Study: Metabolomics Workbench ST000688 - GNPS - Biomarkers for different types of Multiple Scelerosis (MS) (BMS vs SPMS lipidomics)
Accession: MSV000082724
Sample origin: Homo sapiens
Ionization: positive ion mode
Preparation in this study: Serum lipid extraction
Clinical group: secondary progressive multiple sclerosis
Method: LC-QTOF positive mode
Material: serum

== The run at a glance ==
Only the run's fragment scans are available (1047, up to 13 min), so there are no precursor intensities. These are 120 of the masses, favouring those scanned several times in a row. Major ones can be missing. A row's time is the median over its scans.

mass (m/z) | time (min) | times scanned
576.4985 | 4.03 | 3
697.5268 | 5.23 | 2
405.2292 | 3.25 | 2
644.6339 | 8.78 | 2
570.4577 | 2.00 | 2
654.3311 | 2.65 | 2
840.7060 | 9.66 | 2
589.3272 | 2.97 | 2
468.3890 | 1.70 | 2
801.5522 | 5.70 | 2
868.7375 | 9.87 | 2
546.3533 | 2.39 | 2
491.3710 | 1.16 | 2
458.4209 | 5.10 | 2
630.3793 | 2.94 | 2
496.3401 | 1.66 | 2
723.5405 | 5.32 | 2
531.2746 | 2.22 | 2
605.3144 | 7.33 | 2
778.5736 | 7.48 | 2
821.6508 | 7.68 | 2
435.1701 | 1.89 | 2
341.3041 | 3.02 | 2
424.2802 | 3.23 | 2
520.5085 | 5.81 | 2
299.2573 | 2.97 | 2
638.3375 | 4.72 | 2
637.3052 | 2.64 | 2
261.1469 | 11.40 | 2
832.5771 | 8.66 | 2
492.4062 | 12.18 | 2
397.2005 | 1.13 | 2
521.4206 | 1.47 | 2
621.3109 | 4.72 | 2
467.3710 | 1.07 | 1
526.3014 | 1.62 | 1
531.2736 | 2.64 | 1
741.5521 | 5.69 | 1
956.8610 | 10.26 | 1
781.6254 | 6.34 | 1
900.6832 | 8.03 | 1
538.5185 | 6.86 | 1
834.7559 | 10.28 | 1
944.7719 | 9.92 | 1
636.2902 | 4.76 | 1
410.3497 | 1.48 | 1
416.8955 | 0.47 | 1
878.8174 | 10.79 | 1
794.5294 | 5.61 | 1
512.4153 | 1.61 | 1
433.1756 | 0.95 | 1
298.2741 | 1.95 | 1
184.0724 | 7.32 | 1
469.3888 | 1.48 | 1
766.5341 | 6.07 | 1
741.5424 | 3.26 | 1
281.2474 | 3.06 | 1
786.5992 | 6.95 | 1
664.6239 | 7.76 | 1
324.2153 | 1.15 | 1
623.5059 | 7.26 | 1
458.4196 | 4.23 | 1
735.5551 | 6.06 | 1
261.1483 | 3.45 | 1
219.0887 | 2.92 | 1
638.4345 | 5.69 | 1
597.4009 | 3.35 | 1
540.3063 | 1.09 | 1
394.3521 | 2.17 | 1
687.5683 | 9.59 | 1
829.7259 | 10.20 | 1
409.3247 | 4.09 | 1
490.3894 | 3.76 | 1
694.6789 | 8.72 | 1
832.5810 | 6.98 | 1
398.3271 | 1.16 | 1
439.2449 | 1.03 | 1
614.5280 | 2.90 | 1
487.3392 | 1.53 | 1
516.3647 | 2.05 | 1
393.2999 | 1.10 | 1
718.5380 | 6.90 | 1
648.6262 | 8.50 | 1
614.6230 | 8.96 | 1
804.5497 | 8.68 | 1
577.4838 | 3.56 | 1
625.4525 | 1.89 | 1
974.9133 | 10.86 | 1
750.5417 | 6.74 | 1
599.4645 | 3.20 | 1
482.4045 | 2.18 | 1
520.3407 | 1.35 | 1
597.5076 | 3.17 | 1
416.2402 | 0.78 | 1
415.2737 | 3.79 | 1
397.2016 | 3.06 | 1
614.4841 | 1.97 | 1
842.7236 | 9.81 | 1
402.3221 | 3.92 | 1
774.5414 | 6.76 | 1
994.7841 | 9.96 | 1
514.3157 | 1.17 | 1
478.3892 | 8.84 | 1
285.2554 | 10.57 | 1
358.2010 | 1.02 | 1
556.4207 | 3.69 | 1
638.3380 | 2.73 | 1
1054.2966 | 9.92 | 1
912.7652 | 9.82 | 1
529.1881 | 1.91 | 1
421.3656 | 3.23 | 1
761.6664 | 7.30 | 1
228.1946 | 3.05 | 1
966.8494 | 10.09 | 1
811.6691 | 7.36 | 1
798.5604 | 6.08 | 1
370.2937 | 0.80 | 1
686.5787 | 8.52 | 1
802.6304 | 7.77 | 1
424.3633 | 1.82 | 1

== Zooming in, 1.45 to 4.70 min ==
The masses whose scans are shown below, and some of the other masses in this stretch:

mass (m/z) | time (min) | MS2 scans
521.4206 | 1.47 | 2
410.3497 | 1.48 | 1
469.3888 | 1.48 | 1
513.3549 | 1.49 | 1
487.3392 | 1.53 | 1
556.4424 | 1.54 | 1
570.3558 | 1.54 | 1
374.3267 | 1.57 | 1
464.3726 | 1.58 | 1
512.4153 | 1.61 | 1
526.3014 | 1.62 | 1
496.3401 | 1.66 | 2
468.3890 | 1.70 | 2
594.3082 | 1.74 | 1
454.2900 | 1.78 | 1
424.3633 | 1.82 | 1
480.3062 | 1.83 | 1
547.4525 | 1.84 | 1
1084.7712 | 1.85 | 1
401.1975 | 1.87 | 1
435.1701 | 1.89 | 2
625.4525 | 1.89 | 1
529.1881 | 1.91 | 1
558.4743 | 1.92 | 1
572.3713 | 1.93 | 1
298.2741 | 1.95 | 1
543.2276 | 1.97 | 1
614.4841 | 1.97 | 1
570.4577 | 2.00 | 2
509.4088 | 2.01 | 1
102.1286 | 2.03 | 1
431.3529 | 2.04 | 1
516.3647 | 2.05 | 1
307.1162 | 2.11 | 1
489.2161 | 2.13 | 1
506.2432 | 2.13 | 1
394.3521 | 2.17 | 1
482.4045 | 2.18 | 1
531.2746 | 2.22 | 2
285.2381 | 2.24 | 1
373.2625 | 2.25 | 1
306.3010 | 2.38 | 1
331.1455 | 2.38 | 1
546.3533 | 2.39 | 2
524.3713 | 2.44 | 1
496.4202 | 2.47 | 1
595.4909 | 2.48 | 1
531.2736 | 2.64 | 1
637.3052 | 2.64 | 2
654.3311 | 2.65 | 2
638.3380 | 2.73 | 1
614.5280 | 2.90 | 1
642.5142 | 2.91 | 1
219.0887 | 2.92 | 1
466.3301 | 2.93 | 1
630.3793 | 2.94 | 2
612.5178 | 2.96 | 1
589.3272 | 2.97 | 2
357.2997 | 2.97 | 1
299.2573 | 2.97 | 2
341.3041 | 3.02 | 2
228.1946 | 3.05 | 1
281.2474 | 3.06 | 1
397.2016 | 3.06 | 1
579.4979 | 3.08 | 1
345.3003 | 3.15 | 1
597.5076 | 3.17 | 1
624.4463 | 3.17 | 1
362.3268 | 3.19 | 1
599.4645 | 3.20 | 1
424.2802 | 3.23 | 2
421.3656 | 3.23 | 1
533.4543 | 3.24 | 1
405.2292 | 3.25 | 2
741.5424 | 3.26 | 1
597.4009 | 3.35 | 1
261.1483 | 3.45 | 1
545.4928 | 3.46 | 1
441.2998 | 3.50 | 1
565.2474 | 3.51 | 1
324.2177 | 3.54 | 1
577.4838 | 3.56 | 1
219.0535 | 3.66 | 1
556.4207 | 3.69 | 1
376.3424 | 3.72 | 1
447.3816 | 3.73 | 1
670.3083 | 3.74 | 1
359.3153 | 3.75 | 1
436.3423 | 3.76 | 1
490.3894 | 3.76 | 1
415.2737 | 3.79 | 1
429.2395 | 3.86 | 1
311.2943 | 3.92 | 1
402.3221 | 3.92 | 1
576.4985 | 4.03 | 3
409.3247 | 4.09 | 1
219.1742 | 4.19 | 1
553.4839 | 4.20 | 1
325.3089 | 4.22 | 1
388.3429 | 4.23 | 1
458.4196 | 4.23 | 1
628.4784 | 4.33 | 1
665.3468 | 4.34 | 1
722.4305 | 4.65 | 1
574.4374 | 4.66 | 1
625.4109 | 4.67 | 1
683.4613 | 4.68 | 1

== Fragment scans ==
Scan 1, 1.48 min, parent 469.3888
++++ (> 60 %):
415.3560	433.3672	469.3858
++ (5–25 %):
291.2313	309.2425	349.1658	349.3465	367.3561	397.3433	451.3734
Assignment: Likely formula C28H52O5 ([M+H]+, ion C28H53O5+). Estimated probability 0.87.
Annotated peaks:
- 309.2425 = C19H33O3+
- 349.3465 = C24H45O+
- 367.3561 = C24H47O2+
- 397.3433 = C28H45O+
- 415.3560 = C28H47O2+ (3 H2O lost)
- 433.3672 = C28H49O3+ (2 H2O lost)
- 469.3858 = C28H53O5+ (precursor)

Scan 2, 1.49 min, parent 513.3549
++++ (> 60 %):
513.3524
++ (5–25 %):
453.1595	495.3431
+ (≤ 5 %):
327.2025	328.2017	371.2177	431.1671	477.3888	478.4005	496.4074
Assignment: Appears at about the same time as scan 1, and together they fit one molecule, C28H52O5, as [M+H]+ there and [M+2Na-H]+ here. From this scan alone: Best ion formula, uncertain: C30H50NaO5+.

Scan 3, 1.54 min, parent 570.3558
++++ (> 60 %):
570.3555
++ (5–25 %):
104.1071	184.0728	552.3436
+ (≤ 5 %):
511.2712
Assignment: Fragments are those of a lysophosphatidylcholine. Mass fits LPC 22:5, C30H52NO7P, as [M+H]+.
Annotated peaks:
- 104.1071 = C5H14NO+
- 184.0728 = C5H15NO4P+
- 552.3436 = C30H51NO6P+ (H2O lost)
- 570.3555 = C30H53NO7P+ (precursor)

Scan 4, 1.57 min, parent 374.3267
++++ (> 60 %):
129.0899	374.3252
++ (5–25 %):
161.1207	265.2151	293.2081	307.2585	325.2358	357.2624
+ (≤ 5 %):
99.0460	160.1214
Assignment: Ranked ion formulas (unconfirmed): C21H44NO4+ 0.46.

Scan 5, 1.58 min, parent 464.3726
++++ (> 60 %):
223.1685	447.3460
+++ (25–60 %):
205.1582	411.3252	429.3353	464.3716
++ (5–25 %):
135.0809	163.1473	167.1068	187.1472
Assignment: Best ion formula, uncertain: C28H50NO4+. Estimated probability 0.81.
Annotated peaks:
- 135.0809 = C9H11O+
- 163.1473 = C12H19+
- 167.1068 = C10H15O2+
- 187.1472 = C14H19+
- 205.1582 = C14H21O+
- 223.1685 = C14H23O2+
- 411.3252 = C28H43O2+ (2 H2O + NH3 lost)
- 429.3353 = C28H45O3+ (H2O + NH3 lost)
- 447.3460 = C28H47O4+ (NH3 lost)
- 464.3716 = C28H50NO4+ (precursor)

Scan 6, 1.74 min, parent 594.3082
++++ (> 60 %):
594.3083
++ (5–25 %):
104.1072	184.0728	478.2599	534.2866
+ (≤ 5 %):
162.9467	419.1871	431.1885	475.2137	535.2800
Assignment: Mass differences fit C2H4O2 to 534.2866. Fragments with one fitting formula: 104.1072 C5H14NO+.

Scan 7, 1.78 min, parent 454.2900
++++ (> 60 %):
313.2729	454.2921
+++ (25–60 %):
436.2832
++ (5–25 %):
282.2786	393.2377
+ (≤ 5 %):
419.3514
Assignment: Tentative: LPE 16:0 (C21H44NO7P, [M+H]+). Class: lysophosphatidylethanolamine.
Annotated peaks:
- 282.2786 = C18H36NO+
- 313.2729 = C19H37O3+
- 393.2377 = C19H38O6P+ (C2H7NO lost)
- 436.2832 = C21H43NO6P+ (H2O lost)
- 454.2921 = C21H45NO7P+ (precursor)

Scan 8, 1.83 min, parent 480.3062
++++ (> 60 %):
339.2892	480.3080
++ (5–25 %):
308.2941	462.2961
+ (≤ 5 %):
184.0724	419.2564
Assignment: The ion is C23H47NO7P+. Estimated probability 1.00. Class: Glycerophospholipids.
Annotated peaks:
- 184.0724 = C5H15NO4P+
- 308.2941 = C20H38NO+
- 339.2892 = C21H39O3+
- 419.2564 = C21H40O6P+ (C2H7NO lost)
- 462.2961 = C23H45NO6P+ (H2O lost)
- 480.3080 = C23H47NO7P+ (precursor)

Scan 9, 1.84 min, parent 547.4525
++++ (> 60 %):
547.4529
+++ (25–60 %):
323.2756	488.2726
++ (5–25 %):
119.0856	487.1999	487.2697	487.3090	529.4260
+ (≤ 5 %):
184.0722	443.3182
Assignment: Fragments with one fitting formula: 119.0856 C9H11+.

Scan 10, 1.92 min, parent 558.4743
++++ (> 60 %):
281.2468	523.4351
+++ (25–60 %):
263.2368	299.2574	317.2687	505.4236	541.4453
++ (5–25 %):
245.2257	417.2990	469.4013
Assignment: Best ion formula, uncertain: C32H64NO6+. Estimated probability 0.89.
Annotated peaks:
- 245.2257 = C18H29+
- 263.2368 = C18H31O+
- 281.2468 = C18H33O2+
- 299.2574 = C18H35O3+
- 317.2687 = C18H37O4+
- 469.4013 = C32H53O2+
- 505.4236 = C32H57O4+ (2 H2O + NH3 lost)
- 523.4351 = C32H59O5+ (H2O + NH3 lost)
- 541.4453 = C32H61O6+ (NH3 lost)

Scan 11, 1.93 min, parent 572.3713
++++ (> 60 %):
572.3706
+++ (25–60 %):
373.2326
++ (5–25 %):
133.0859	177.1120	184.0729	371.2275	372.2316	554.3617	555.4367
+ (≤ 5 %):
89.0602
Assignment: Lipid: LPC 22:4 (C30H54NO7P, [M+H]+). Double-bond position and branching are not determined.
Annotated peaks:
- 184.0729 = C5H15NO4P+
- 372.2316 = C19H35NO4P+
- 373.2326 = C16H38O7P+
- 554.3617 = C30H53NO6P+ (H2O lost)
- 572.3706 = C30H55NO7P+ (precursor)

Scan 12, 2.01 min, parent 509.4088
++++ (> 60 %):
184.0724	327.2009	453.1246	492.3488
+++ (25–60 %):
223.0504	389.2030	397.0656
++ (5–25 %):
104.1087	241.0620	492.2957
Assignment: Not annotated.

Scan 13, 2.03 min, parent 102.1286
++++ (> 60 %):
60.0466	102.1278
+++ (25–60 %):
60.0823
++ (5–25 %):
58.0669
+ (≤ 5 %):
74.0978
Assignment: Best ion formula, uncertain: C6H16N+.

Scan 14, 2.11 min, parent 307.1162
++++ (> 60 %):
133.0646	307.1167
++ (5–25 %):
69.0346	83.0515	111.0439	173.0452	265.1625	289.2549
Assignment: The ion is C16H19O6+. Estimated probability 0.96.
Annotated peaks:
- 69.0346 = C4H5O+
- 111.0439 = C6H7O2+
- 133.0646 = C9H9O+
- 173.0452 = C7H9O5+
- 307.1167 = C16H19O6+ (precursor)

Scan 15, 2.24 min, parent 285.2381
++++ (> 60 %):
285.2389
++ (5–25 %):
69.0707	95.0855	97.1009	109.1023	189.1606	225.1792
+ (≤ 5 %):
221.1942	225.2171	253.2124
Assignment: Mass differences fit CH4O to 253.2124, C2H4O2 to 225.2171. Fragments with one fitting formula: 95.0855 C7H11+, 69.0707 C5H9+.

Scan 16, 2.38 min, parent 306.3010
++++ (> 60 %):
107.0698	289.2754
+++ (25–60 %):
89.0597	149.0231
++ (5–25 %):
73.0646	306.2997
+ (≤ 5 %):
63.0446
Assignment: Likely formula C17H36O3 ([M+NH4]+, ion C17H40NO3+). Estimated probability 0.93. Class: Organooxygen compounds.
Annotated peaks:
- 63.0446 = C2H7O2+
- 73.0646 = C4H9O+
- 107.0698 = C4H11O3+
- 289.2754 = C17H37O3+ (NH3 lost)
- 306.2997 = C17H40NO3+ (precursor)
Chance of each structure for C17H36O3 [M+NH4]+:
- 2-(2-tridecoxyethoxy)ethanol, CCCCCCCCCCCCCOCCOCCO, p=0.44
- 2-[2-(11-methyldodecoxy)ethoxy]ethanol, CC(C)CCCCCCCCCCOCCOCCO, p=0.03
- not listed, p=0.53

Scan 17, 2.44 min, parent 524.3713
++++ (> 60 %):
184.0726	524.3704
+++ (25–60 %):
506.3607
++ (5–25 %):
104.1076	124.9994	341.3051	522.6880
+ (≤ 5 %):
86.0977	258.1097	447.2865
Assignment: Lipid: LPC 18:0 (C26H54NO7P, [M+H]+).
Annotated peaks:
- 104.1076 = C5H14NO+
- 124.9994 = C2H6O4P+
- 184.0726 = C5H15NO4P+
- 258.1097 = C8H21NO6P+
- 341.3051 = C21H41O3+
- 447.2865 = C23H44O6P+
- 506.3607 = C26H53NO6P+ (H2O lost)
- 524.3704 = C26H55NO7P+ (precursor)

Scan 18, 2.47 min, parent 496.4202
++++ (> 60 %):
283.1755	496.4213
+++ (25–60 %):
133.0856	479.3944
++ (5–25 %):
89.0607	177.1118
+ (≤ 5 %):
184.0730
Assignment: Likely formula C26H54O7 ([M+NH4]+, ion C26H58NO7+). Estimated probability 0.99. Class: Organooxygen compounds.
Annotated peaks:
- 283.1755 = C12H27O7+
- 479.3944 = C26H55O7+ (NH3 lost)
- 496.4213 = C26H58NO7+ (precursor)

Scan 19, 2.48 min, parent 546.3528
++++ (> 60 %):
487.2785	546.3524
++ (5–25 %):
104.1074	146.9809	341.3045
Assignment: Comes out with scan 17, and the two masses fit one molecule, C26H54NO7P, as [M+H]+ there and [M+Na]+ here. [M+Na]+ of LPC 18:0, C26H54NO7P; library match, given at the level the spectrum supports. Branching and the place of the chain on the backbone are not determined. Belongs to lysophosphatidylcholine.
Annotated peaks:
- 104.1074 = C5H14NO+
- 146.9809 = C2H5NaO4P+
- 341.3045 = C21H41O3+
- 487.2785 = C23H45NaO7P+ (C3H9N lost)
- 546.3524 = C26H54NNaO7P+ (precursor)

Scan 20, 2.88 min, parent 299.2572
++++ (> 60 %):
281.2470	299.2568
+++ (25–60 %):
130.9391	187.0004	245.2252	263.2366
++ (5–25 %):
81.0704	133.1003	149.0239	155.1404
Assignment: Likely formula C18H34O3 ([M+H]+, ion C18H35O3+). Estimated probability 0.94. Class: Fatty Acyls.
Annotated peaks:
- 81.0704 = C6H9+
- 133.1003 = C10H13+
- 245.2252 = C18H29+ (3 H2O lost)
- 263.2366 = C18H31O+ (2 H2O lost)
- 281.2470 = C18H33O2+ (H2O lost)
- 299.2568 = C18H35O3+ (precursor)
Chance of each structure for C18H34O3 [M+H]+:
- 10-Oxooctadecanoic acid, CCCCCCCCC(=O)CCCCCCCCC(=O)O, p=0.16
- FA 18:1+1O, CCCCCCCCC1OC1CCCCCCCC(=O)O, p=0.07
- 9-Oxooctadecanoic acid, CCCCCCCCCC(=O)CCCCCCCC(=O)O, p=0.04
- 8-oxo-octadecanoic acid, CCCCCCCCCCC(=O)CCCCCCC(=O)O, p=0.04
- not listed, p=0.69

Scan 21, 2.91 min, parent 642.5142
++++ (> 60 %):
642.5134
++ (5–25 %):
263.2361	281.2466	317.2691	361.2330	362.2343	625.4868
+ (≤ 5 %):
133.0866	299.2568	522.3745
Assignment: Best ion formula, uncertain: C33H72NO10+. This spectrum alone may not be enough to confirm it. Estimated probability 0.51.
Annotated peaks:
- 133.0866 = C6H13O3+
- 263.2361 = C18H31O+
- 281.2466 = C18H33O2+
- 299.2568 = C18H35O3+
- 317.2691 = C18H37O4+
- 625.4868 = C33H69O10+ (NH3 lost)
- 642.5134 = C33H72NO10+ (precursor)
Chance of each structure for C33H68O10 [M+NH4]+:
- CCCCCCCCCCCCCCCOCCOCCOCCOCCOCCOCCOCCOCCOCCO, p=0.21
- not listed, p=0.79

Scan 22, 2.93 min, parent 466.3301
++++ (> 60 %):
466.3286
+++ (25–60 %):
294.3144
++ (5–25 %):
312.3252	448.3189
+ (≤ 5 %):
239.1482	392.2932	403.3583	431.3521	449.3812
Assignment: Likely formula C23H48NO6P ([M+H]+, ion C23H49NO6P+). Estimated probability 0.97. Class: Glycerophospholipids.
Annotated peaks:
- 294.3144 = C20H40N+
- 312.3252 = C20H42NO+
- 392.2932 = C20H43NO4P+ (C3H6O2 lost)
- 448.3189 = C23H47NO5P+ (H2O lost)
- 466.3286 = C23H49NO6P+ (precursor)

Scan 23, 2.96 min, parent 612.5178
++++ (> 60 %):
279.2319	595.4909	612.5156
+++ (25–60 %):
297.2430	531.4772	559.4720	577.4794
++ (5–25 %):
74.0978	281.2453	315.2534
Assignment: Likely formula C36H66O6 ([M+NH4]+, ion C36H70NO6+). Estimated probability 0.92.
Annotated peaks:
- 279.2319 = C18H31O2+
- 281.2453 = C18H33O2+
- 297.2430 = C18H33O3+
- 315.2534 = C18H35O4+
- 531.4772 = C35H63O3+
- 559.4720 = C36H63O4+ (2 H2O + NH3 lost)
- 577.4794 = C36H65O5+ (H2O + NH3 lost)
- 595.4909 = C36H67O6+ (NH3 lost)
- 612.5156 = C36H70NO6+ (precursor)
Chance of each structure for C36H66O6 [M+NH4]+:
- O=C(O)CCCCCCCC=CCCCCCCCCOC(=O)CCCCCCCC1OC1CCCCCCCCO, p=0.05
- CCCCCCCCC1OC1CCCCCCCC(=O)OC(CCCCCCC1OC1CCCCCCCC)C(=O)O (in silico), p=0.05
- not listed, p=0.90

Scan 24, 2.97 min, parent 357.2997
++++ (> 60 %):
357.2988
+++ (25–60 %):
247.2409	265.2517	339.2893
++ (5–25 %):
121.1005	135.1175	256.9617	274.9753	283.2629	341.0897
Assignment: Lipid MG 18:1 (C21H40O4, [M+H]+); chains and positions are not fixed. Estimated probability 0.94.
Annotated peaks:
- 121.1005 = C9H13+
- 135.1175 = C10H15+
- 247.2409 = C18H31+
- 265.2517 = C18H33O+ (C3H8O3 lost)
- 283.2629 = C18H35O2+ (C3H6O2 lost)
- 339.2893 = C21H39O3+ (H2O lost)
- 357.2988 = C21H41O4+ (precursor)

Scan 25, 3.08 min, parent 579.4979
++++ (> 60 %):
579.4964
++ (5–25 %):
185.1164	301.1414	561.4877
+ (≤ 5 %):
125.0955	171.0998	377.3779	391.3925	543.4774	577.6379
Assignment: Formula only (level 4): C36H66O5, [M+H]+.
Annotated peaks:
- 125.0955 = C8H13O+
- 185.1164 = C10H17O3+
- 377.3779 = C26H49O+
- 391.3925 = C27H51O+
- 543.4774 = C36H63O3+ (2 H2O lost)
- 561.4877 = C36H65O4+ (H2O lost)
- 579.4964 = C36H67O5+ (precursor)

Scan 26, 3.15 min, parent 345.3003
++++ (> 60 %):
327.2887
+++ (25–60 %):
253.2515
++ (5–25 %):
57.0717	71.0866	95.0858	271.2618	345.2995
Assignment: The ion is C20H41O4+. Estimated probability 1.00. Class: Glycerolipids.
Annotated peaks:
- 71.0866 = C5H11+
- 95.0858 = C7H11+
- 253.2515 = C17H33O+ (C3H8O3 lost)
- 271.2618 = C17H35O2+ (C3H6O2 lost)
- 327.2887 = C20H39O3+ (H2O lost)
- 345.2995 = C20H41O4+ (precursor)

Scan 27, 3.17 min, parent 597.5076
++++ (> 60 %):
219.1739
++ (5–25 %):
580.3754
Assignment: Ranked ion formulas (unconfirmed): C36H69O6+ 0.68. Top candidate: [M+H]+ of C36H68O6.

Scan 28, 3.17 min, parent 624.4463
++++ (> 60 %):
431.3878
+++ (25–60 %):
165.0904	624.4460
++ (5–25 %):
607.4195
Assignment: Likely formula C35H58O8 ([M+NH4]+, ion C35H62NO8+). Estimated probability 1.00. Class: Prenol lipids.
Annotated peaks:
- 165.0904 = C10H13O2+
- 431.3878 = C29H51O2+
- 607.4195 = C35H59O8+ (NH3 lost)
- 624.4460 = C35H62NO8+ (precursor)
Chance of each structure for C35H58O8 [M+NH4]+:
- Cc1c(C)c2c(c(C)c1OC1OC(C(=O)O)C(O)C(O)C1O)CCC(C)(CCCC(C)CCCC(C)CCCC(C)C)O2 (in silico), p=0.23
- not listed, p=0.77

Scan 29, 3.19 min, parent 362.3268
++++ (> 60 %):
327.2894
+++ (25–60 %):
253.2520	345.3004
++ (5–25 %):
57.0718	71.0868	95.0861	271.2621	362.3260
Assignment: Likely the lipid MG 17:0 (C20H40O4, [M+NH4]+). Estimated probability 0.83.
Annotated peaks:
- 95.0861 = C7H11+
- 253.2520 = C17H33O+
- 271.2621 = C17H35O2+ (C3H9NO2 lost)
- 327.2894 = C20H39O3+ (H2O + NH3 lost)
- 345.3004 = C20H41O4+ (NH3 lost)
- 362.3260 = C20H44NO4+ (precursor)

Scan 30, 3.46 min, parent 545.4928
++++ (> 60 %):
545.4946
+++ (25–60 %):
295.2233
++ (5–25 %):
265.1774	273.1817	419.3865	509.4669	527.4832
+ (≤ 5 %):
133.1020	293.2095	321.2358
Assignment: Ranked ion formulas (unconfirmed): C34H66NaO3+ 0.10. Mass differences fit H2O to 527.4832. Fragments with one fitting formula: 133.1020 C10H13+.

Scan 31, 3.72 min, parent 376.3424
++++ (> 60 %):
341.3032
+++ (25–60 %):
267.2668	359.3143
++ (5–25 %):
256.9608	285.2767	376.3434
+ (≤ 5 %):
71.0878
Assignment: Likely formula C21H42O4 ([M+NH4]+, ion C21H46NO4+). Estimated probability 1.00. Class: Glycerolipids.
Annotated peaks:
- 267.2668 = C18H35O+
- 285.2767 = C18H37O2+ (C3H9NO2 lost)
- 341.3032 = C21H41O3+ (H2O + NH3 lost)
- 359.3143 = C21H43O4+ (NH3 lost)
- 376.3434 = C21H46NO4+ (precursor)

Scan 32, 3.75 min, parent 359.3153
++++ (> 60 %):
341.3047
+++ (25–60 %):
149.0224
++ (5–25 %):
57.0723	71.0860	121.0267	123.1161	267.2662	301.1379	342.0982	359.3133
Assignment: Elutes with scan 31, and together they fit one molecule, C21H42O4, as [M+NH4]+ there and [M+H]+ here. Likely the lipid MG 18:0 (C21H42O4, [M+H]+). A better scan would help confirm this. Estimated probability 0.70.
Annotated peaks:
- 71.0860 = C5H11+
- 123.1161 = C9H15+
- 267.2662 = C18H35O+ (C3H8O3 lost)
- 341.3047 = C21H41O3+ (H2O lost)
- 359.3133 = C21H43O4+ (precursor)

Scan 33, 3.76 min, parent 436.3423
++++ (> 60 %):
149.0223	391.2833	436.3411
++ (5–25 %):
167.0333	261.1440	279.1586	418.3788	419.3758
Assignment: Likely formula C26H42O4 ([M+NH4]+, ion C26H46NO4+). Estimated probability 0.94. Class: Benzene and substituted derivatives.
Annotated peaks:
- 149.0223 = C8H5O3+
- 167.0333 = C8H7O4+
- 279.1586 = C16H23O4+
- 391.2833 = C24H39O4+ (C2H7N lost)
- 436.3411 = C26H46NO4+ (precursor)

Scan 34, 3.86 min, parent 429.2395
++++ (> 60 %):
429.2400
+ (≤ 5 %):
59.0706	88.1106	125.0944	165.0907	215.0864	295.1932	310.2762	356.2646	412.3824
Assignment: No annotation.

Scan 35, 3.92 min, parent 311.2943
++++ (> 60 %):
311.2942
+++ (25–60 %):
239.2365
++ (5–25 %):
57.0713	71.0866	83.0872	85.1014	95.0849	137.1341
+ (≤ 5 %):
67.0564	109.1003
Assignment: The ion is C20H39O2+. Estimated probability 0.99.
Annotated peaks:
- 71.0866 = C5H11+
- 85.1014 = C6H13+
- 95.0849 = C7H11+
- 109.1003 = C8H13+
- 239.2365 = C16H31O+ (C4H8O lost)
- 311.2942 = C20H39O2+ (precursor)

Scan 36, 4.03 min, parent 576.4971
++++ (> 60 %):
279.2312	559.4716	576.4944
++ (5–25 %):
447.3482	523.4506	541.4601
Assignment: Likely formula C36H62O4 ([M+NH4]+, ion C36H66NO4+). Estimated probability 0.98. Class: Fatty Acyls.
Annotated peaks:
- 279.2312 = C18H31O2+
- 447.3482 = C28H47O4+
- 523.4506 = C36H59O2+ (2 H2O + NH3 lost)
- 541.4601 = C36H61O3+ (H2O + NH3 lost)
- 559.4716 = C36H63O4+ (NH3 lost)
- 576.4944 = C36H66NO4+ (precursor)

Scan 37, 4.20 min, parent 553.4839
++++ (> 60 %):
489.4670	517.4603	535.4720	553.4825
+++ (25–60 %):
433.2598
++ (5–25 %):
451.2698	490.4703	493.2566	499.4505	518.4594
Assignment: Ranked ion formulas (unconfirmed): C34H65O5+ 0.90. Top candidate: [M+H]+ of C34H64O5. If C34H65O5+: assigned product ions: 535.4720 C34H63O4+, 517.4603 C34H61O3+, 499.4505 C34H59O2+, 489.4670 C33H61O2+. Mass differences fit H2O to 535.4720, 2 H2O to 517.4603, 3 H2O to 499.4505, CH2O2 + H2O to 489.4670.

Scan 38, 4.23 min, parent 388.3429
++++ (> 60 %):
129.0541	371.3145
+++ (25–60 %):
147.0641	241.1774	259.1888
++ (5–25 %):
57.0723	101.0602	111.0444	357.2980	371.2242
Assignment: The ion is C22H46NO4+. Estimated probability 1.00. Class: Fatty Acyls.
Annotated peaks:
- 101.0602 = C5H9O2+
- 111.0444 = C6H7O2+
- 129.0541 = C6H9O3+
- 147.0641 = C6H11O4+
- 259.1888 = C14H27O4+
- 357.2980 = C21H41O4+ (CH5N lost)
- 371.3145 = C22H43O4+ (NH3 lost)

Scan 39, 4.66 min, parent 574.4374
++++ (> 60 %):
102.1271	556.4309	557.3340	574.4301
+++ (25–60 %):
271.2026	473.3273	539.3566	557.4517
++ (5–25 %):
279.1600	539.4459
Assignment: Fragments with one fitting formula: 102.1271 C6H16N+.

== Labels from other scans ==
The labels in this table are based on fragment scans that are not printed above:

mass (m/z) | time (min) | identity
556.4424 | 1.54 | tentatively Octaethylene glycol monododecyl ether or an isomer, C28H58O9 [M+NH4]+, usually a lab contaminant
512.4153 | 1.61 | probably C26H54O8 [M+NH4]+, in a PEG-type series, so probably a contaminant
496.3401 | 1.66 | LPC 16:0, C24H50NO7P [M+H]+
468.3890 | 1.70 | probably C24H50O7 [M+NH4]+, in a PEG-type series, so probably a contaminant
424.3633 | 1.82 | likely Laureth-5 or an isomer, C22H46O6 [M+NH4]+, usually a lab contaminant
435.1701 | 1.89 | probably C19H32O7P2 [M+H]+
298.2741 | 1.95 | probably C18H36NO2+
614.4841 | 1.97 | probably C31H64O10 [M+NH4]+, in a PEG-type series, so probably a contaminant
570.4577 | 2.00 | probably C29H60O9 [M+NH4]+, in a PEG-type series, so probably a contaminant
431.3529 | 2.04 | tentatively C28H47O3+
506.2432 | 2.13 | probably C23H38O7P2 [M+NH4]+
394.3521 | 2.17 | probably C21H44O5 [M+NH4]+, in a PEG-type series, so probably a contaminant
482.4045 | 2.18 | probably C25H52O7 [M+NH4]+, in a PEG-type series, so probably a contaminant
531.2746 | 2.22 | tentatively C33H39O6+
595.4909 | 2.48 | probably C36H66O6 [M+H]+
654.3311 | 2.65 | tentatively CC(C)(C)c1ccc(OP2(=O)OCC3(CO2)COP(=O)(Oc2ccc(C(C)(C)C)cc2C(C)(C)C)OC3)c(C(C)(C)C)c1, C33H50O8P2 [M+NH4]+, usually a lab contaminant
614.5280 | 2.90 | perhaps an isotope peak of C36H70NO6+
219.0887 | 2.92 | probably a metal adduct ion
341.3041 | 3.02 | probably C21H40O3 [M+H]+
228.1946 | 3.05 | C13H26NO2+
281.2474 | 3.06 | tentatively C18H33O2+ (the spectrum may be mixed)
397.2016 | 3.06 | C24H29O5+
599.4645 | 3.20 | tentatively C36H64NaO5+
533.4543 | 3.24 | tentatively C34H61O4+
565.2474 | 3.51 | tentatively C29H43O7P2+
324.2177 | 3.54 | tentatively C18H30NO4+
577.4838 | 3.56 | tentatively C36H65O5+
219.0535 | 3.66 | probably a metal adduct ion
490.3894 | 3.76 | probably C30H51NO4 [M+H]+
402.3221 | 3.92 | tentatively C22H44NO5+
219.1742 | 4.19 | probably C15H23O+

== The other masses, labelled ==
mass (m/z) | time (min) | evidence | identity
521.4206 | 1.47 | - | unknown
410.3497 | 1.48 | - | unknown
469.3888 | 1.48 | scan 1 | probably C28H52O5 [M+H]+
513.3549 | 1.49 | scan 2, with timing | tentatively C30H50NaO5+, though it may just be [M+2Na-H]+ of the molecule that gives 469.3888 (C28H52O5)
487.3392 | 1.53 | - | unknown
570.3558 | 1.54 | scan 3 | LPC 22:5, C30H52NO7P [M+H]+
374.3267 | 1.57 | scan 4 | unknown
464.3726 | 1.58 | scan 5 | tentatively C28H50NO4+
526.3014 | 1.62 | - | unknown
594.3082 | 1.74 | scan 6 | unknown
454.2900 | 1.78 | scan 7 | tentatively LPE 16:0 or an isomer, C21H44NO7P [M+H]+
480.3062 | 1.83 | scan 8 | C23H47NO7P+
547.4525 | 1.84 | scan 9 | unknown
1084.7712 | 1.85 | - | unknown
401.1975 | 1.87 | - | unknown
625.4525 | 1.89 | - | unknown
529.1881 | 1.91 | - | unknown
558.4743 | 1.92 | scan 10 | tentatively C32H64NO6+
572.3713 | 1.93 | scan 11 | LPC 22:4, C30H54NO7P [M+H]+
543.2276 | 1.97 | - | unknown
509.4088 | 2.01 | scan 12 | unknown
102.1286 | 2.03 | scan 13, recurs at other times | tentatively C6H16N+ (perhaps background, or a peak's tail)
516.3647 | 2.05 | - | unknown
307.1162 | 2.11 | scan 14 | C16H19O6+
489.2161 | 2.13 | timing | probably [M+H]+ of the molecule that gives 506.2432 (C23H38O7P2)
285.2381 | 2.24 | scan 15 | unknown
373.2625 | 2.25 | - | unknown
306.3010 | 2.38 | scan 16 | probably C17H36O3 [M+NH4]+, in a PEG-type series, so probably a contaminant
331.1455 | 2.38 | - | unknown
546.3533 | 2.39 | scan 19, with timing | probably [M+Na]+ of the molecule that gives 524.3713 (LPC 18:0)
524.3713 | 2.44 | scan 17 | LPC 18:0, C26H54NO7P [M+H]+
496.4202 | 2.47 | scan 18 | probably C26H54O7 [M+NH4]+, in a PEG-type series, so probably a contaminant
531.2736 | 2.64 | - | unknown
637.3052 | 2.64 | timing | probably [M+H]+ of the molecule that gives 654.3311 (C33H50O8P2), usually a lab contaminant
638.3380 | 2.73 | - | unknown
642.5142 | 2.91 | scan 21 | tentatively C33H72NO10+
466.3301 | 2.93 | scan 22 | probably C23H48NO6P [M+H]+
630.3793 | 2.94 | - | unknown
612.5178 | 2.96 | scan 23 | probably C36H66O6 [M+NH4]+
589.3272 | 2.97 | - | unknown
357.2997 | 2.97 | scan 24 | MG 18:1, C21H40O4 [M+H]+
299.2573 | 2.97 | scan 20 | probably C18H34O3 [M+H]+
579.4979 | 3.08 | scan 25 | probably C36H66O5 [M+H]+
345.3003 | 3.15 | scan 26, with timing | probably [M+H]+ of the molecule that gives 362.3268 (likely MG 17:0)
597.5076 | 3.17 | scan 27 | unknown
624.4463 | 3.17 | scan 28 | probably C35H58O8 [M+NH4]+
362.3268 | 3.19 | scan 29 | likely MG 17:0, C20H40O4 [M+NH4]+
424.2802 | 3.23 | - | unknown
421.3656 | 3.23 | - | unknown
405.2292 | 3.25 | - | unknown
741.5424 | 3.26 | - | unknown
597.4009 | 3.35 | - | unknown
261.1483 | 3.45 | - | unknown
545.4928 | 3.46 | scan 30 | unknown
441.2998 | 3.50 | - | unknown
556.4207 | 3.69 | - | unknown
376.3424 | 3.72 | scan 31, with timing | probably [M+NH4]+ of the molecule that gives 359.3153 (likely MG 18:0)
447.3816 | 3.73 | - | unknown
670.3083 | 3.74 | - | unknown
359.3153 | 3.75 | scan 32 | likely MG 18:0, C21H42O4 [M+H]+
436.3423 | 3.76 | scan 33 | probably C26H42O4 [M+NH4]+
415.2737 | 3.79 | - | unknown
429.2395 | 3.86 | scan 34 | unknown
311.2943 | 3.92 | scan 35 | C20H39O2+
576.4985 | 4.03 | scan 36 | probably C36H62O4 [M+NH4]+
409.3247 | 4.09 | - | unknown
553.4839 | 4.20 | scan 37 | unknown
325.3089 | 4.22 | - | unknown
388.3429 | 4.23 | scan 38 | C22H46NO4+
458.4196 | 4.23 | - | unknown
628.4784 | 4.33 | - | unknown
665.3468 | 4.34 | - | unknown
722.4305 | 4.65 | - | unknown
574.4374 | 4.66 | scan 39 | unknown
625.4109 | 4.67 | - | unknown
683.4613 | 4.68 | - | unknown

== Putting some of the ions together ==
- At 2.13 min, 2 masses probably come from one molecule, C23H38O7P2: 506.2432 [M+NH4]+ and 489.2161 [M+H]+.
- At 2.44 min, 2 masses probably come from one molecule, LPC 18:0 (C26H54NO7P): 524.3713 [M+H]+ and 546.3533 [M+Na]+.
- At 2.65 min, 2 masses probably come from one molecule, tentatively CC(C)(C)c1ccc(OP2(=O)OCC3(CO2)COP(=O)(Oc2ccc(C(C)(C)C)cc2C(C)(C)C)OC3)c(C(C)(C)C)c1 (C33H50O8P2), usually a lab contaminant: 654.3311 [M+NH4]+ and 637.3052 [M+H]+.
- At 3.19 min, 2 masses probably come from one molecule, likely MG 17:0 (C20H40O4): 362.3268 [M+NH4]+ and 345.3003 [M+H]+.
- At 3.75 min, 2 masses probably come from one molecule, likely MG 18:0 (C21H42O4): 359.3153 [M+H]+ and 376.3424 [M+NH4]+.